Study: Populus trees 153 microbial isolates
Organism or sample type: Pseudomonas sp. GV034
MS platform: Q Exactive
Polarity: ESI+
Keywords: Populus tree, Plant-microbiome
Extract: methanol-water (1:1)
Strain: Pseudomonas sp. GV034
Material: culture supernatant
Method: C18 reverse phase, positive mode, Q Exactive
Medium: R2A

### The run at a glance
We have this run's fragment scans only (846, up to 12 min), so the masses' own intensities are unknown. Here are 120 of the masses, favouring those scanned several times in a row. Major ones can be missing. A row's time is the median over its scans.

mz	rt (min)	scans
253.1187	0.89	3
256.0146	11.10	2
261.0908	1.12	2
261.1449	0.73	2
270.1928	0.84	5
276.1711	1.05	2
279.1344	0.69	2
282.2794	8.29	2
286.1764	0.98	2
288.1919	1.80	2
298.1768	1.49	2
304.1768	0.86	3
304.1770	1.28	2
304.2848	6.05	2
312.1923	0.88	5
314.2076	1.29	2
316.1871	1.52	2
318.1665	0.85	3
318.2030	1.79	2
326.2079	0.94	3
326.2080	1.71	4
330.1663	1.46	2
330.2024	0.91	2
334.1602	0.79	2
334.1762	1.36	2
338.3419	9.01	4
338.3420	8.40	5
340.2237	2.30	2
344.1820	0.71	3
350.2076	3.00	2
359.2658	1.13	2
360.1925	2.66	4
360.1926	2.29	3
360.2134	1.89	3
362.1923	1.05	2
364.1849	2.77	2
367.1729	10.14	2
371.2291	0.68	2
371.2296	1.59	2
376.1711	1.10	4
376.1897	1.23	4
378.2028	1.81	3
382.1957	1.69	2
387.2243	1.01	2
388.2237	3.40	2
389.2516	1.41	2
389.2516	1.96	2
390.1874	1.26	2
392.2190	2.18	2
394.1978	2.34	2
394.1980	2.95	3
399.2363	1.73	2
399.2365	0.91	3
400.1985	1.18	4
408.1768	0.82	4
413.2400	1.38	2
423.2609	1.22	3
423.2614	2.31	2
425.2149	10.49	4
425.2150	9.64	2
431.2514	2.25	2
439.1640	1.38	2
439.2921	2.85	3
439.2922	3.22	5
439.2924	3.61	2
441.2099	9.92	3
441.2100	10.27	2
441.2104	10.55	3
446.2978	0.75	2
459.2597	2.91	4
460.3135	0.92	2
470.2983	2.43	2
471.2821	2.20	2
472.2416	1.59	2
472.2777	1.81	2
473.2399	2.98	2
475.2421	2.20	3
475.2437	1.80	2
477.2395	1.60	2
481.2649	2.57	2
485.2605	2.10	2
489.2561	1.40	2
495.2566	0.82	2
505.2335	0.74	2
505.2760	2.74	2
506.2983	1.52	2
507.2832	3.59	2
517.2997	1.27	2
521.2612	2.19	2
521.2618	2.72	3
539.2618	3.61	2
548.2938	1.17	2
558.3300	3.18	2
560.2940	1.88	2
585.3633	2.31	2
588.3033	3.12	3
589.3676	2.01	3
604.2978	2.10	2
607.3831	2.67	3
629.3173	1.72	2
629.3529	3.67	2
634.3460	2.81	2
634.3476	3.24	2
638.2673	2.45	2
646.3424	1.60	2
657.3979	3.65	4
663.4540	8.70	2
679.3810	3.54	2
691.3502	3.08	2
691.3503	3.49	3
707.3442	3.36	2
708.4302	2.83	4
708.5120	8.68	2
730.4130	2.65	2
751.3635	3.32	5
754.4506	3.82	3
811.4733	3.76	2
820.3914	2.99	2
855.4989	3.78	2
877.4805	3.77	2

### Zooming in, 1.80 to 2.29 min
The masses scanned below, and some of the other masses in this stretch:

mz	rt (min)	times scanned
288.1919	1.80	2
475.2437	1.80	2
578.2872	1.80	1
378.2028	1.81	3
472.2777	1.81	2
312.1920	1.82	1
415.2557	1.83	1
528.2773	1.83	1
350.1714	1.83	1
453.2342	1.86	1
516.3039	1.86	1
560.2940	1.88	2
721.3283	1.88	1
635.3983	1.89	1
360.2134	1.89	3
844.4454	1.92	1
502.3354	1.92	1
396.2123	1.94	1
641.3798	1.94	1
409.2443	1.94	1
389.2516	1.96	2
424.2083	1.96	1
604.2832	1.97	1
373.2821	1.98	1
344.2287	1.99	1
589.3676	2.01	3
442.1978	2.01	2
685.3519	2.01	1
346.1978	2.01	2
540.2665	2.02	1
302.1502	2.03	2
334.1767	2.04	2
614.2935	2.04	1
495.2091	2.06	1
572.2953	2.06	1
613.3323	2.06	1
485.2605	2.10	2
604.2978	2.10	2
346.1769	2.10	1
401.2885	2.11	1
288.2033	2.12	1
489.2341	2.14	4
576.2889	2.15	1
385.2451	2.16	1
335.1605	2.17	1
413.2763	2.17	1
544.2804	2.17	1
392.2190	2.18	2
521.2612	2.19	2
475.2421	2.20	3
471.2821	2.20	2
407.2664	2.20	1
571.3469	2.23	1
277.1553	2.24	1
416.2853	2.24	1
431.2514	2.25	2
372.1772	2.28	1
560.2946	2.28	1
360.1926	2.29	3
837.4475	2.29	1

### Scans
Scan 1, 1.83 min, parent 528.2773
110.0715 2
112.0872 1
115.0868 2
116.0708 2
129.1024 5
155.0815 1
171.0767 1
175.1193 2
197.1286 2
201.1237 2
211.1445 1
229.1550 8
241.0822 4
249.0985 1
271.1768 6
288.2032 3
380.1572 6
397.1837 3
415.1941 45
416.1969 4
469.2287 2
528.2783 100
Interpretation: Ion C22H38N7O8+, likely [M+H]+ of C22H37N7O8; structure open. Estimated probability 0.78.
Peak formulas, by exact mass: m/z 528.2783 C22H38N7O8+ precursor; m/z 415.1941 C16H27N6O7+; m/z 397.1837 C16H25N6O6+; m/z 380.1572 C16H22N5O6+; m/z 288.2032 C12H26N5O3+; m/z 271.1768 C12H23N4O3+; m/z 241.0822 C10H13N2O5+; m/z 229.1550 C11H21N2O3+; m/z 201.1237 C9H17N2O3+; m/z 116.0708 C5H10NO2+; m/z 115.0868 C5H11N2O+; m/z 110.0715 C5H8N3+

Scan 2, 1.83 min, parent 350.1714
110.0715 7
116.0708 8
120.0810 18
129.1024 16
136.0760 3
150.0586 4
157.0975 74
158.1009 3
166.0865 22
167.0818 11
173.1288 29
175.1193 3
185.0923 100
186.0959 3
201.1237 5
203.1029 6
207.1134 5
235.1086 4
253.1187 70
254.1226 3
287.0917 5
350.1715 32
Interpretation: Tentatively Pro-Ser-Phe, O=C(O)C(Cc1ccccc1)NC(=O)C(CO)NC(=O)C1CCCN1 or a related isomer (C17H23N3O5, [M+H]+). Estimated probability 0.52. Class: Polypeptides.
Peak formulas, by exact mass: m/z 350.1715 C17H24N3O5+ precursor; m/z 253.1187 C12H17N2O4+ (C5H7NO lost); m/z 235.1086 C12H15N2O3+; m/z 207.1134 C11H15N2O2+; m/z 203.1029 C8H15N2O4+; m/z 201.1237 C9H17N2O3+; m/z 185.0923 C8H13N2O3+; m/z 173.1288 C8H17N2O2+; m/z 167.0818 C8H11N2O2+; m/z 166.0865 C9H12NO2+; m/z 157.0975 C7H13N2O2+; m/z 116.0708 C5H10NO2+; m/z 110.0715 C5H8N3+
Structure candidates for C17H23N3O5 [M+H]+, most likely first: Pro-Ser-Phe, O=C(O)C(Cc1ccccc1)NC(=O)C(CO)NC(=O)C1CCCN1 (0.35); other (0.65)

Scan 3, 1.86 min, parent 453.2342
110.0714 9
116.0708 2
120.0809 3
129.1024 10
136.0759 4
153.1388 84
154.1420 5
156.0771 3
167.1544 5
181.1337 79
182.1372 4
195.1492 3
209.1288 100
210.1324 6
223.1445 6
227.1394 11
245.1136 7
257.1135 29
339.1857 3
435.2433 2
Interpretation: Ion C21H33N4O7+, likely [M+H]+ of C21H32N4O7; structure open. Estimated probability 0.86.
Peak formulas, by exact mass: m/z 257.1135 C11H17N2O5+; m/z 245.1136 C10H17N2O5+; m/z 227.1394 C11H19N2O3+; m/z 223.1445 C12H19N2O2+; m/z 209.1288 C11H17N2O2+; m/z 181.1337 C10H17N2O+; m/z 167.1544 C10H19N2+; m/z 153.1388 C9H17N2+; m/z 110.0714 C5H8N3+

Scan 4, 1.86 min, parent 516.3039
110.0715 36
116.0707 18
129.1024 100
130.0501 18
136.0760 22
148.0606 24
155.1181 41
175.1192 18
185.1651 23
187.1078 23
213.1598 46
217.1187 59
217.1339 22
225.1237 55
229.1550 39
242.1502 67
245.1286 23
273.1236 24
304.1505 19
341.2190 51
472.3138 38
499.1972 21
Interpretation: Precursor loses CO2 to 472.3138. By mass alone: 155.1181 C8H15N2O+, 148.0606 C5H10NO4+, 136.0760 C8H10NO+, 130.0501 C5H8NO3+, 116.0707 C5H10NO2+, 110.0715 C5H8N3+. Commonly read as 136.0760 (tyrosine immonium), 110.0715 (histidine immonium), though other structures fit.

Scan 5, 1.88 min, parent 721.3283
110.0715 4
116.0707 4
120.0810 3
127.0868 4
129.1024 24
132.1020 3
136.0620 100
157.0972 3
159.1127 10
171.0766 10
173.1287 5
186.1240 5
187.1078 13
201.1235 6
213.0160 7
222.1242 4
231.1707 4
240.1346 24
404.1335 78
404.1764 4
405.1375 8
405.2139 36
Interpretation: By mass alone: 173.1287 C8H17N2O2+, 171.0766 C7H11N2O3+, 159.1127 C7H15N2O2+, 136.0620 C5H6N5+. Commonly read as 136.0620 (protonated adenine), though other structures fit.

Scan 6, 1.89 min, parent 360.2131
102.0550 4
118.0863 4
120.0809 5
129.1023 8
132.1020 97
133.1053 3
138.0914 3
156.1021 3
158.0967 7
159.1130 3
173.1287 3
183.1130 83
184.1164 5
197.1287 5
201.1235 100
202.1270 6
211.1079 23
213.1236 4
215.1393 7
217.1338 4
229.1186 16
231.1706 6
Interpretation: Tentatively Glu-Val-Leu, CC(C)CC(NC(=O)C(NC(=O)C(N)CCC(=O)O)C(C)C)C(=O)O or a related isomer (C16H29N3O6, [M+H]+). Estimated probability 0.51.
Peak formulas, by exact mass: m/z 231.1706 C11H23N2O3+; m/z 229.1186 C10H17N2O4+; m/z 217.1338 C13H17N2O+; m/z 215.1393 C10H19N2O3+; m/z 213.1236 C10H17N2O3+; m/z 211.1079 C10H15N2O3+; m/z 201.1235 C9H17N2O3+; m/z 197.1287 C10H17N2O2+; m/z 183.1130 C9H15N2O2+; m/z 158.0967 C11H12N+; m/z 132.1020 C6H14NO2+; m/z 118.0863 C5H12NO2+

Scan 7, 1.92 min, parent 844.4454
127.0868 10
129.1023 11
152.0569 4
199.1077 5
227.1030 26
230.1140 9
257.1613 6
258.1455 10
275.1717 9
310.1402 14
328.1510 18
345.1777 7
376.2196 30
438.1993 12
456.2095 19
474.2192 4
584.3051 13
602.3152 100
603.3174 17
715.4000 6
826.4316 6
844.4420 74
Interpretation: Tentative composition C36H62N9O14+. Estimated probability 0.68.
Peak formulas, by exact mass: m/z 844.4420 C36H62N9O14+ precursor; m/z 826.4316 C36H60N9O13+ (H2O lost); m/z 715.4000 C31H55N8O11+; m/z 310.1402 C14H20N3O5+; m/z 275.1717 C11H23N4O4+; m/z 258.1455 C11H20N3O4+; m/z 257.1613 C11H21N4O3+; m/z 230.1140 C9H16N3O4+; m/z 227.1030 C10H15N2O4+; m/z 199.1077 C9H15N2O3+; m/z 152.0569 C5H6N5O+; m/z 127.0868 C6H11N2O+

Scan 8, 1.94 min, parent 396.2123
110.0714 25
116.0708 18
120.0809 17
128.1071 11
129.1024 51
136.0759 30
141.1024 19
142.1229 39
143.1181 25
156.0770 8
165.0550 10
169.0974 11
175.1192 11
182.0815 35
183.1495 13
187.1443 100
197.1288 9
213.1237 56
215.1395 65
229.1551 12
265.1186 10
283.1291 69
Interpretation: Tentatively Ile-Thr-Tyr, CCC(C)C(N)C(=O)NC(C(=O)NC(Cc1ccc(O)cc1)C(=O)O)C(C)O or a related isomer (C19H29N3O6, [M+H]+). Estimated probability 0.51.
Peak formulas, by exact mass: m/z 283.1291 C13H19N2O5+; m/z 265.1186 C13H17N2O4+; m/z 229.1551 C11H21N2O3+; m/z 215.1395 C10H19N2O3+; m/z 213.1237 C10H17N2O3+; m/z 197.1288 C10H17N2O2+; m/z 187.1443 C9H19N2O2+; m/z 183.1495 C10H19N2O+; m/z 182.0815 C9H12NO3+; m/z 169.0974 C8H13N2O2+; m/z 165.0550 C9H9O3+; m/z 156.0770 C6H10N3O2+; m/z 143.1181 C7H15N2O+; m/z 142.1229 C8H16NO+; m/z 141.1024 C7H13N2O+; m/z 136.0759 C8H10NO+; m/z 128.1071 C7H14NO+; m/z 116.0708 C5H10NO2+; m/z 110.0714 C5H8N3+

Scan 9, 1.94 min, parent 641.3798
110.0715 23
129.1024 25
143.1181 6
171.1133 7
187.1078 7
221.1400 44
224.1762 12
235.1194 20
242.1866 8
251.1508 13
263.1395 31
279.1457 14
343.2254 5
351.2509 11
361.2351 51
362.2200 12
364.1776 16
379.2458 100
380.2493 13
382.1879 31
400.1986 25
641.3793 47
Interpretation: Ion C32H49N8O6+, likely [M+H]+ of C32H48N8O6; structure open. Estimated probability 0.90. Class: Polypeptides.
Peak formulas, by exact mass: m/z 641.3793 C32H49N8O6+ precursor; m/z 400.1986 C20H26N5O4+; m/z 382.1879 C20H24N5O3+; m/z 379.2458 C18H31N6O3+; m/z 364.1776 C20H22N5O2+; m/z 362.2200 C18H28N5O3+; m/z 343.2254 C18H27N6O+; m/z 279.1457 C13H19N4O3+; m/z 263.1395 C14H19N2O3+; m/z 251.1508 C12H19N4O2+; m/z 242.1866 C12H24N3O2+; m/z 235.1194 C11H15N4O2+; m/z 224.1762 C12H22N3O+; m/z 187.1078 C8H15N2O3+; m/z 171.1133 C8H15N2O2+; m/z 143.1181 C7H15N2O+; m/z 110.0715 C5H8N3+
Structure candidates for C32H48N8O6 [M+H]+, most likely first: CCC(C)C(NC(=O)C(N)CCCCN)C(=O)NC(Cc1cnc[nH]1)C(=O)N1CCCC1C(=O)NC(Cc1ccccc1)C(=O)O (0.21); other (0.79)

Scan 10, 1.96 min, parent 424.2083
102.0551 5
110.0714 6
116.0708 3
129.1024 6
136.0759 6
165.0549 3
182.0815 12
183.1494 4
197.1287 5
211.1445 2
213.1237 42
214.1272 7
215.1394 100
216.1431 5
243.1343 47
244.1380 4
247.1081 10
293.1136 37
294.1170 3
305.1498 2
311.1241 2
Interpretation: Tentatively Ile-Tyr-Glu, CCC(C)C(N)C(=O)NC(Cc1ccc(O)cc1)C(=O)NC(CCC(=O)O)C(=O)O or a related isomer (C20H29N3O7, [M+H]+). Estimated probability 0.52.
Peak formulas, by exact mass: m/z 293.1136 C14H17N2O5+; m/z 247.1081 C13H15N2O3+; m/z 243.1343 C11H19N2O4+; m/z 215.1394 C10H19N2O3+; m/z 213.1237 C10H17N2O3+; m/z 197.1287 C10H17N2O2+; m/z 182.0815 C9H12NO3+; m/z 136.0759 C8H10NO+; m/z 110.0714 C5H8N3+; m/z 102.0551 C4H8NO2+

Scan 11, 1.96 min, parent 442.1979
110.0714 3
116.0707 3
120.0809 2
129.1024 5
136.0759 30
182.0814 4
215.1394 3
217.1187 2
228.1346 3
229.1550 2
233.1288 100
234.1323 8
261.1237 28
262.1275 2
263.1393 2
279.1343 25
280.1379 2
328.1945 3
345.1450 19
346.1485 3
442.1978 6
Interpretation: Tentatively Pro-Tyr-Tyr, O=C(O)C(Cc1ccc(O)cc1)NC(=O)C(Cc1ccc(O)cc1)NC(=O)C1CCCN1 or a related isomer (C23H27N3O6, [M+H]+). Estimated probability 0.52. Class: Polypeptides.
Peak formulas, by exact mass: m/z 442.1978 C23H28N3O6+ precursor; m/z 345.1450 C18H21N2O5+ (C5H7NO lost); m/z 279.1343 C14H19N2O4+; m/z 261.1237 C14H17N2O3+; m/z 233.1288 C13H17N2O2+; m/z 136.0759 C8H10NO+
Structure candidates for C23H27N3O6 [M+H]+, most likely first: Pro-Tyr-Tyr, O=C(O)C(Cc1ccc(O)cc1)NC(=O)C(Cc1ccc(O)cc1)NC(=O)C1CCCN1 (0.38); other (0.62)

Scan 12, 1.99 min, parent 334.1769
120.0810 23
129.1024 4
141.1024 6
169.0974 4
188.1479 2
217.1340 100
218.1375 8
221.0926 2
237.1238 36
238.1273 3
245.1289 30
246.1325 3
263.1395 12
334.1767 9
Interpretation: Tentatively Pro-Phe-Ala, CC(NC(=O)C(Cc1ccccc1)NC(=O)C1CCCN1)C(=O)O or a related isomer (C17H23N3O4, [M+H]+). Estimated probability 0.52.
Peak formulas, by exact mass: m/z 334.1767 C17H24N3O4+ precursor; m/z 263.1395 C14H19N2O3+ (C3H5NO lost); m/z 245.1289 C14H17N2O2+ (C3H7NO2 lost); m/z 237.1238 C12H17N2O3+ (C5H7NO lost); m/z 217.1340 C13H17N2O+; m/z 169.0974 C8H13N2O2+; m/z 141.1024 C7H13N2O+
Structure candidates for C17H23N3O4 [M+H]+, most likely first: Pro-Phe-Ala, CC(NC(=O)C(Cc1ccccc1)NC(=O)C1CCCN1)C(=O)O (0.38); other (0.62)

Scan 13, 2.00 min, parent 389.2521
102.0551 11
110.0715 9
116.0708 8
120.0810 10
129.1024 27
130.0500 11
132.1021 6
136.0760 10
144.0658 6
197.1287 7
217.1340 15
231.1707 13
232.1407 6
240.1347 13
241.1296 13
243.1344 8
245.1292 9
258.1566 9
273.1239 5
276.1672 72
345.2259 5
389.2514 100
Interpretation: Tentative composition C16H33N6O5+. Estimated probability 0.76.
Peak formulas, by exact mass: m/z 389.2514 C16H33N6O5+ precursor; m/z 345.2259 C14H29N6O4+ (C2H4O lost); m/z 276.1672 C10H22N5O4+; m/z 258.1566 C10H20N5O3+; m/z 245.1292 C14H17N2O2+; m/z 243.1344 C11H19N2O4+; m/z 241.1296 C10H17N4O3+; m/z 240.1347 C11H18N3O3+; m/z 232.1407 C8H18N5O3+; m/z 231.1707 C11H23N2O3+; m/z 217.1340 C13H17N2O+; m/z 197.1287 C10H17N2O2+; m/z 144.0658 C6H10NO3+; m/z 136.0760 C8H10NO+; m/z 132.1021 C6H14NO2+; m/z 130.0500 C5H8NO3+; m/z 116.0708 C5H10NO2+; m/z 110.0715 C5H8N3+; m/z 102.0551 C4H8NO2+

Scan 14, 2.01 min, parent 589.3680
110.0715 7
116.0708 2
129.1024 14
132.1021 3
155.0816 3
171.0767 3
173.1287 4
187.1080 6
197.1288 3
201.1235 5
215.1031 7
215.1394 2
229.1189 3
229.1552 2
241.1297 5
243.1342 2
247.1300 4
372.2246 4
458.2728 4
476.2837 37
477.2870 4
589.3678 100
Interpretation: Ion C25H49N8O8+, likely [M+H]+ of C25H48N8O8; structure open. Estimated probability 0.70.
Peak formulas, by exact mass: m/z 589.3678 C25H49N8O8+ precursor; m/z 476.2837 C19H38N7O7+; m/z 458.2728 C19H36N7O6+; m/z 372.2246 C16H30N5O5+; m/z 243.1342 C11H19N2O4+; m/z 241.1297 C10H17N4O3+; m/z 229.1552 C11H21N2O3+; m/z 229.1189 C10H17N2O4+; m/z 215.1394 C10H19N2O3+; m/z 215.1031 C9H15N2O4+; m/z 201.1235 C9H17N2O3+; m/z 197.1288 C10H17N2O2+; m/z 187.1080 C8H15N2O3+; m/z 173.1287 C8H17N2O2+; m/z 171.0767 C7H11N2O3+; m/z 155.0816 C7H11N2O2+; m/z 132.1021 C6H14NO2+; m/z 116.0708 C5H10NO2+; m/z 110.0715 C5H8N3+

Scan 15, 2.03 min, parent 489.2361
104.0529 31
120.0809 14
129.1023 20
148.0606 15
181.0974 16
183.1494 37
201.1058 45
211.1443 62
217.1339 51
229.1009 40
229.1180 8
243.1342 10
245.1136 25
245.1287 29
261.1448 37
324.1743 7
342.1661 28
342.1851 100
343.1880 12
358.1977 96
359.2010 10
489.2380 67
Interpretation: Tentative composition C21H37N4O7S+. Estimated probability 0.70.
Peak formulas, by exact mass: m/z 489.2380 C21H37N4O7S+ precursor; m/z 358.1977 C16H28N3O6+; m/z 342.1851 C16H28N3O3S+; m/z 342.1661 C15H24N3O6+; m/z 324.1743 C16H26N3O2S+; m/z 261.1448 C11H21N2O5+; m/z 245.1287 C14H17N2O2+; m/z 245.1136 C10H17N2O5+; m/z 243.1342 C11H19N2O4+; m/z 229.1180 C10H17N2O4+; m/z 217.1339 C13H17N2O+; m/z 211.1443 C11H19N2O2+; m/z 201.1058 C9H17N2OS+; m/z 183.1494 C10H19N2O+; m/z 181.0974 C9H13N2O2+; m/z 148.0606 C5H10NO4+; m/z 104.0529 C4H10NS+

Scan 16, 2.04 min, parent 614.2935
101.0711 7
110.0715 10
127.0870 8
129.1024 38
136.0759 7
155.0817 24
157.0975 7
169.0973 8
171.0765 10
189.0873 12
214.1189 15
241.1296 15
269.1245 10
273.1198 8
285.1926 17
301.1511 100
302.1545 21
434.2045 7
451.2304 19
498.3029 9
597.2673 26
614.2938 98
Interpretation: Tentative composition C29H40N7O8+. Estimated probability 0.70.
Peak formulas, by exact mass: m/z 614.2938 C29H40N7O8+ precursor; m/z 597.2673 C29H37N6O8+ (NH3 lost); m/z 451.2304 C20H31N6O6+; m/z 434.2045 C20H28N5O6+; m/z 301.1511 C12H21N4O5+; m/z 285.1926 C13H25N4O3+; m/z 273.1198 C10H17N4O5+; m/z 241.1296 C10H17N4O3+; m/z 214.1189 C9H16N3O3+; m/z 189.0873 C7H13N2O4+; m/z 171.0765 C7H11N2O3+; m/z 169.0973 C8H13N2O2+; m/z 157.0975 C7H13N2O2+; m/z 155.0817 C7H11N2O2+; m/z 136.0759 C8H10NO+; m/z 127.0870 C6H11N2O+; m/z 110.0715 C5H8N3+; m/z 101.0711 C4H9N2O+

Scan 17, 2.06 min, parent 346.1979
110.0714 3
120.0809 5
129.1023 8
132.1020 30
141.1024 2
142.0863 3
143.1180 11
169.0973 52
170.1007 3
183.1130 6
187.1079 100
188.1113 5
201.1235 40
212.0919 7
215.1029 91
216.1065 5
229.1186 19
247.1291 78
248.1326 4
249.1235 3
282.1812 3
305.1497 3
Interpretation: Tentatively Ile-Asp-Val, CCC(C)C(N)C(=O)NC(CC(=O)O)C(=O)NC(C(=O)O)C(C)C or a related isomer (C15H27N3O6, [M+H]+). Estimated probability 0.51.
Peak formulas, by exact mass: m/z 247.1291 C10H19N2O5+ (C5H9NO lost); m/z 229.1186 C10H17N2O4+; m/z 215.1029 C9H15N2O4+; m/z 212.0919 C10H14NO4+; m/z 201.1235 C9H17N2O3+; m/z 187.1079 C8H15N2O3+; m/z 183.1130 C9H15N2O2+; m/z 169.0973 C8H13N2O2+; m/z 143.1180 C7H15N2O+; m/z 132.1020 C6H14NO2+

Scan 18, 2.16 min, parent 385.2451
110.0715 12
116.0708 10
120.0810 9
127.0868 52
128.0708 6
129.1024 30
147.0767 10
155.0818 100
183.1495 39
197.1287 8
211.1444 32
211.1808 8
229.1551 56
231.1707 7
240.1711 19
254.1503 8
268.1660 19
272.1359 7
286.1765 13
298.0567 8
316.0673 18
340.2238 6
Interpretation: Ion C18H33N4O5+, likely [M+H]+ of C18H32N4O5; structure open. Estimated probability 0.99. Class: Polypeptides.
Peak formulas, by exact mass: m/z 340.2238 C17H30N3O4+ (CH3NO lost); m/z 286.1765 C13H24N3O4+ (C5H9NO lost); m/z 268.1660 C13H22N3O3+; m/z 254.1503 C12H20N3O3+; m/z 240.1711 C12H22N3O2+; m/z 231.1707 C11H23N2O3+; m/z 229.1551 C11H21N2O3+; m/z 211.1808 C12H23N2O+; m/z 211.1444 C11H19N2O2+; m/z 197.1287 C10H17N2O2+; m/z 183.1495 C10H19N2O+; m/z 155.0818 C7H11N2O2+; m/z 147.0767 C5H11N2O3+; m/z 128.0708 C6H10NO2+; m/z 127.0868 C6H11N2O+; m/z 116.0708 C5H10NO2+; m/z 110.0715 C5H8N3+

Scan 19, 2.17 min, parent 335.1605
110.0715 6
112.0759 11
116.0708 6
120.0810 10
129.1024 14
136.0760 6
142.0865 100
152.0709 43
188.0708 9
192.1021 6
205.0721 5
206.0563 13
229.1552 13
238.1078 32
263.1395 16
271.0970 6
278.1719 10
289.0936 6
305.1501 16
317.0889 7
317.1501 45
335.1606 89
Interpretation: Ion C17H23N2O5+, likely [M+H]+ of C17H22N2O5; structure open. Estimated probability 0.96.
Peak formulas, by exact mass: m/z 335.1606 C17H23N2O5+ precursor; m/z 317.1501 C17H21N2O4+ (H2O lost); m/z 305.1501 C16H21N2O4+ (CH2O lost); m/z 271.0970 C16H15O4+; m/z 263.1395 C14H19N2O3+ (C3H4O2 lost); m/z 238.1078 C12H16NO4+ (C5H7NO lost); m/z 192.1021 C11H14NO2+; m/z 188.0708 C11H10NO2+; m/z 152.0709 C8H10NO2+; m/z 142.0865 C7H12NO2+; m/z 136.0760 C8H10NO+; m/z 116.0708 C5H10NO2+; m/z 112.0759 C6H10NO+

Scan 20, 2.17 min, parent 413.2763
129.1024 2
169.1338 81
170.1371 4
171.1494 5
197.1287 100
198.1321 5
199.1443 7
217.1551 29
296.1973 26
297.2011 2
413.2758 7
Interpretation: Ion C20H37N4O5+, likely [M+H]+ of C20H36N4O5; structure open. Estimated probability 1.00.
Peak formulas, by exact mass: m/z 413.2758 C20H37N4O5+ precursor; m/z 296.1973 C15H26N3O3+; m/z 217.1551 C10H21N2O3+; m/z 199.1443 C10H19N2O2+; m/z 197.1287 C10H17N2O2+; m/z 171.1494 C9H19N2O+; m/z 169.1338 C9H17N2O+
Structure candidates for C20H36N4O5 [M+H]+, most likely first: CC(C)C(NC(=O)C(NC(=O)C(NC(=O)C1CCCN1)C(C)C)C(C)C)C(=O)O (in silico) (0.19); other (0.81)

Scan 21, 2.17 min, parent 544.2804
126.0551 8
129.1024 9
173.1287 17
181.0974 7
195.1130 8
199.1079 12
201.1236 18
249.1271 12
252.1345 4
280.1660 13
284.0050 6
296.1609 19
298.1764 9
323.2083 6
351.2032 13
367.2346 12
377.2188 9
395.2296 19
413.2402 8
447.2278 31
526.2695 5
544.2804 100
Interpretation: Ion C24H42N5O7S+, likely [M+H]+ of C24H41N5O7S; structure open. Estimated probability 1.00.
Peak formulas, by exact mass: m/z 544.2804 C24H42N5O7S+ precursor; m/z 526.2695 C24H40N5O6S+ (H2O lost); m/z 447.2278 C19H35N4O6S+ (C5H7NO lost); m/z 413.2402 C19H33N4O6+; m/z 395.2296 C19H31N4O5+; m/z 377.2188 C19H29N4O4+; m/z 367.2346 C18H31N4O4+; m/z 351.2032 C17H27N4O4+; m/z 298.1764 C14H24N3O4+; m/z 296.1609 C14H22N3O4+; m/z 280.1660 C14H22N3O3+; m/z 252.1345 C12H18N3O3+; m/z 201.1236 C9H17N2O3+; m/z 199.1079 C9H15N2O3+; m/z 195.1130 C10H15N2O2+; m/z 181.0974 C9H13N2O2+; m/z 173.1287 C8H17N2O2+; m/z 126.0551 C6H8NO2+
Structure candidates for C24H41N5O7S [M+H]+, most likely first: CSCCC(NC(=O)C(NC(=O)C(NC(=O)C1CCCN1C(=O)C1CCCN1)C(C)O)C(C)C)C(=O)O (in silico) (0.17); other (0.83)

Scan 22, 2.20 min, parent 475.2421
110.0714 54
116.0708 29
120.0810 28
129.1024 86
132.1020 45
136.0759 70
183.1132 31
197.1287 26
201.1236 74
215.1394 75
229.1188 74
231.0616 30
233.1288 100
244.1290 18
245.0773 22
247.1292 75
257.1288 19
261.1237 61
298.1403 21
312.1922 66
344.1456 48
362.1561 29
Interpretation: Ion C20H35N4O9+, likely [M+H]+ of C20H34N4O9; structure open. This scan alone may not settle the call. Estimated probability 0.71.
Peak formulas, by exact mass: m/z 362.1561 C14H24N3O8+; m/z 344.1456 C14H22N3O7+; m/z 312.1922 C15H26N3O4+; m/z 298.1403 C13H20N3O5+; m/z 261.1237 C14H17N2O3+; m/z 257.1288 C15H17N2O2+; m/z 247.1292 C10H19N2O5+; m/z 245.0773 C9H13N2O6+; m/z 244.1290 C10H18N3O4+; m/z 233.1288 C13H17N2O2+; m/z 231.0616 C8H11N2O6+; m/z 229.1188 C10H17N2O4+; m/z 215.1394 C10H19N2O3+; m/z 201.1236 C9H17N2O3+; m/z 197.1287 C10H17N2O2+; m/z 183.1132 C9H15N2O2+; m/z 136.0759 C8H10NO+; m/z 132.1020 C6H14NO2+; m/z 116.0708 C5H10NO2+; m/z 110.0714 C5H8N3+

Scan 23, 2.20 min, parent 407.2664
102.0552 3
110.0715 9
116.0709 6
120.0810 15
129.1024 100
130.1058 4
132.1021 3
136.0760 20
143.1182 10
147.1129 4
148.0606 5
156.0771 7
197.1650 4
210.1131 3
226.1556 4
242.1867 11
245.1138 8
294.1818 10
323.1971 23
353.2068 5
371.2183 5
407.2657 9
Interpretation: Tentatively Lys-Leu-Phe, CC(C)CC(NC(=O)C(N)CCCCN)C(=O)NC(Cc1ccccc1)C(=O)O or a related isomer (C21H34N4O4, [M+H]+). Estimated probability 0.51. Class: Polypeptides.
Peak formulas, by exact mass: m/z 407.2657 C21H35N4O4+ precursor; m/z 323.1971 C17H27N2O4+ (C4H8N2 lost); m/z 294.1818 C15H24N3O3+; m/z 242.1867 C12H24N3O2+; m/z 156.0771 C6H10N3O2+; m/z 148.0606 C5H10NO4+; m/z 143.1182 C7H15N2O+; m/z 136.0760 C8H10NO+; m/z 116.0709 C5H10NO2+; m/z 110.0715 C5H8N3+

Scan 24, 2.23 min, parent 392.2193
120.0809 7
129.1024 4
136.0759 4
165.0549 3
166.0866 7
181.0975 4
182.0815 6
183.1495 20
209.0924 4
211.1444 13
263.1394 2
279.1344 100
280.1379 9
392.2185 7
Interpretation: Tentatively Ile-Pro-Tyr, CCC(C)C(N)C(=O)N1CCCC1C(=O)NC(Cc1ccc(O)cc1)C(=O)O or a related isomer (C20H29N3O5, [M+H]+). Estimated probability 0.52. Class: Carboxylic acids and derivatives.
Peak formulas, by exact mass: m/z 392.2185 C20H30N3O5+ precursor; m/z 279.1344 C14H19N2O4+; m/z 211.1444 C11H19N2O2+; m/z 183.1495 C10H19N2O+; m/z 182.0815 C9H12NO3+; m/z 166.0866 C9H12NO2+; m/z 136.0759 C8H10NO+
Structure candidates for C20H29N3O5 [M+H]+, most likely first: Ile-Pro-Tyr, CCC(C)C(N)C(=O)N1CCCC1C(=O)NC(Cc1ccc(O)cc1)C(=O)O (0.16); Leu-Pro-Tyr, CC(C)CC(N)C(=O)N1CCCC1C(=O)NC(Cc1ccc(O)cc1)C(=O)O (0.11); other (0.73)

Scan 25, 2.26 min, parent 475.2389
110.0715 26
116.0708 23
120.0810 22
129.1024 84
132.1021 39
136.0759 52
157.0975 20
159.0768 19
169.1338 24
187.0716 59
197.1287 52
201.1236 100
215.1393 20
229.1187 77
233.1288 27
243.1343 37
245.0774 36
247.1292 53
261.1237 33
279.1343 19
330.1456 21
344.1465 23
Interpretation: Ion C20H35N4O9+, likely [M+H]+ of C20H34N4O9; structure open. This scan alone may not settle the call. Estimated probability 0.83.
Peak formulas, by exact mass: m/z 344.1465 C14H22N3O7+; m/z 330.1456 C17H20N3O4+; m/z 279.1343 C14H19N2O4+; m/z 261.1237 C14H17N2O3+; m/z 247.1292 C10H19N2O5+; m/z 245.0774 C9H13N2O6+; m/z 243.1343 C11H19N2O4+; m/z 233.1288 C13H17N2O2+; m/z 229.1187 C10H17N2O4+; m/z 215.1393 C10H19N2O3+; m/z 201.1236 C9H17N2O3+; m/z 197.1287 C10H17N2O2+; m/z 187.0716 C7H11N2O4+; m/z 169.1338 C9H17N2O+; m/z 159.0768 C6H11N2O3+; m/z 157.0975 C7H13N2O2+; m/z 136.0759 C8H10NO+; m/z 132.1021 C6H14NO2+; m/z 116.0708 C5H10NO2+; m/z 110.0715 C5H8N3+

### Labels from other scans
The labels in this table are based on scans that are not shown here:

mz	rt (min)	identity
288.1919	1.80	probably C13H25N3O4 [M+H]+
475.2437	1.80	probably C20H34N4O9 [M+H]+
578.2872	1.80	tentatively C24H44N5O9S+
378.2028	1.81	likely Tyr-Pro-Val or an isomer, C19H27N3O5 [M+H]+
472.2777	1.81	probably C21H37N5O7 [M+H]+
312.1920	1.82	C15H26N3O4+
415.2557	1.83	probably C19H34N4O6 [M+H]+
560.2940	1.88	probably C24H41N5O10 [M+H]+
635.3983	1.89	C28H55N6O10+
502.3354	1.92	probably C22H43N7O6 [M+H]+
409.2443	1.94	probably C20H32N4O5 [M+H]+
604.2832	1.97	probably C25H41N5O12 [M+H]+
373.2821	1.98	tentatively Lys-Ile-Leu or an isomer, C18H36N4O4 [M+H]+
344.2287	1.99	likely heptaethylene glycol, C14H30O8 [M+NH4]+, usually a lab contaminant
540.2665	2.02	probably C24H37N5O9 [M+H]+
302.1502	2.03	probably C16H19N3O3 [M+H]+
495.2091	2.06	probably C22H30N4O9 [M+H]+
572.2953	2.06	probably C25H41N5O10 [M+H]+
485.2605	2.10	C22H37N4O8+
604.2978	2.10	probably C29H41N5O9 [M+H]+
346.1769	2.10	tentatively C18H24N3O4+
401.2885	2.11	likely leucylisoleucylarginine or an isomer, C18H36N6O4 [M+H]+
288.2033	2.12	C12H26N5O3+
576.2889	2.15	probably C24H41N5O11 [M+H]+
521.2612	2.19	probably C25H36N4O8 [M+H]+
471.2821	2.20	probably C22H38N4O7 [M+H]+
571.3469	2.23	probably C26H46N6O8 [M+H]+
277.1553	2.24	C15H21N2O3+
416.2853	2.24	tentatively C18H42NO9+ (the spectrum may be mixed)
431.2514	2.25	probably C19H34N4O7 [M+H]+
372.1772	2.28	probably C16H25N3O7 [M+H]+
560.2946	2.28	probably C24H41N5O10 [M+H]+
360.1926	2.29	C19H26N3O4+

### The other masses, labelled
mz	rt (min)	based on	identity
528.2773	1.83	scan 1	probably C22H37N7O8 [M+H]+
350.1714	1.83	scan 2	tentatively Pro-Ser-Phe or an isomer, C17H23N3O5 [M+H]+
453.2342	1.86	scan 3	probably C21H32N4O7 [M+H]+
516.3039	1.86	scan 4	no label
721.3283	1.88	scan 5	no label
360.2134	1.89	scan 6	tentatively Glu-Val-Leu or an isomer, C16H29N3O6 [M+H]+
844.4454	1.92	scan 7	tentatively C36H62N9O14+
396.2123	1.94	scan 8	tentatively Ile-Thr-Tyr or an isomer, C19H29N3O6 [M+H]+
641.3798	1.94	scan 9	probably C32H48N8O6 [M+H]+
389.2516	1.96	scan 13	tentatively C16H33N6O5+
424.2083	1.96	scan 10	tentatively Ile-Tyr-Glu or an isomer, C20H29N3O7 [M+H]+
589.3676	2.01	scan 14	probably C25H48N8O8 [M+H]+
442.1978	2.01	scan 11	tentatively Pro-Tyr-Tyr or an isomer, C23H27N3O6 [M+H]+
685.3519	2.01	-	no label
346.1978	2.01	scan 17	tentatively Ile-Asp-Val or an isomer, C15H27N3O6 [M+H]+
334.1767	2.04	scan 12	tentatively Pro-Phe-Ala or an isomer, C17H23N3O4 [M+H]+
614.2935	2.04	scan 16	tentatively C29H40N7O8+
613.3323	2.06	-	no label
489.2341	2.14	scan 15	tentatively C21H37N4O7S+
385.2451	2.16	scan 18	probably C18H32N4O5 [M+H]+
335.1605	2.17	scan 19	probably C17H22N2O5 [M+H]+
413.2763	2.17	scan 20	probably C20H36N4O5 [M+H]+
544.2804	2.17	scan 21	probably C24H41N5O7S [M+H]+
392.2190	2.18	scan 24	tentatively Ile-Pro-Tyr or an isomer, C20H29N3O5 [M+H]+
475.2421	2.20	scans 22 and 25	probably C20H34N4O9 [M+H]+
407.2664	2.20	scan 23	tentatively Lys-Leu-Phe or an isomer, C21H34N4O4 [M+H]+
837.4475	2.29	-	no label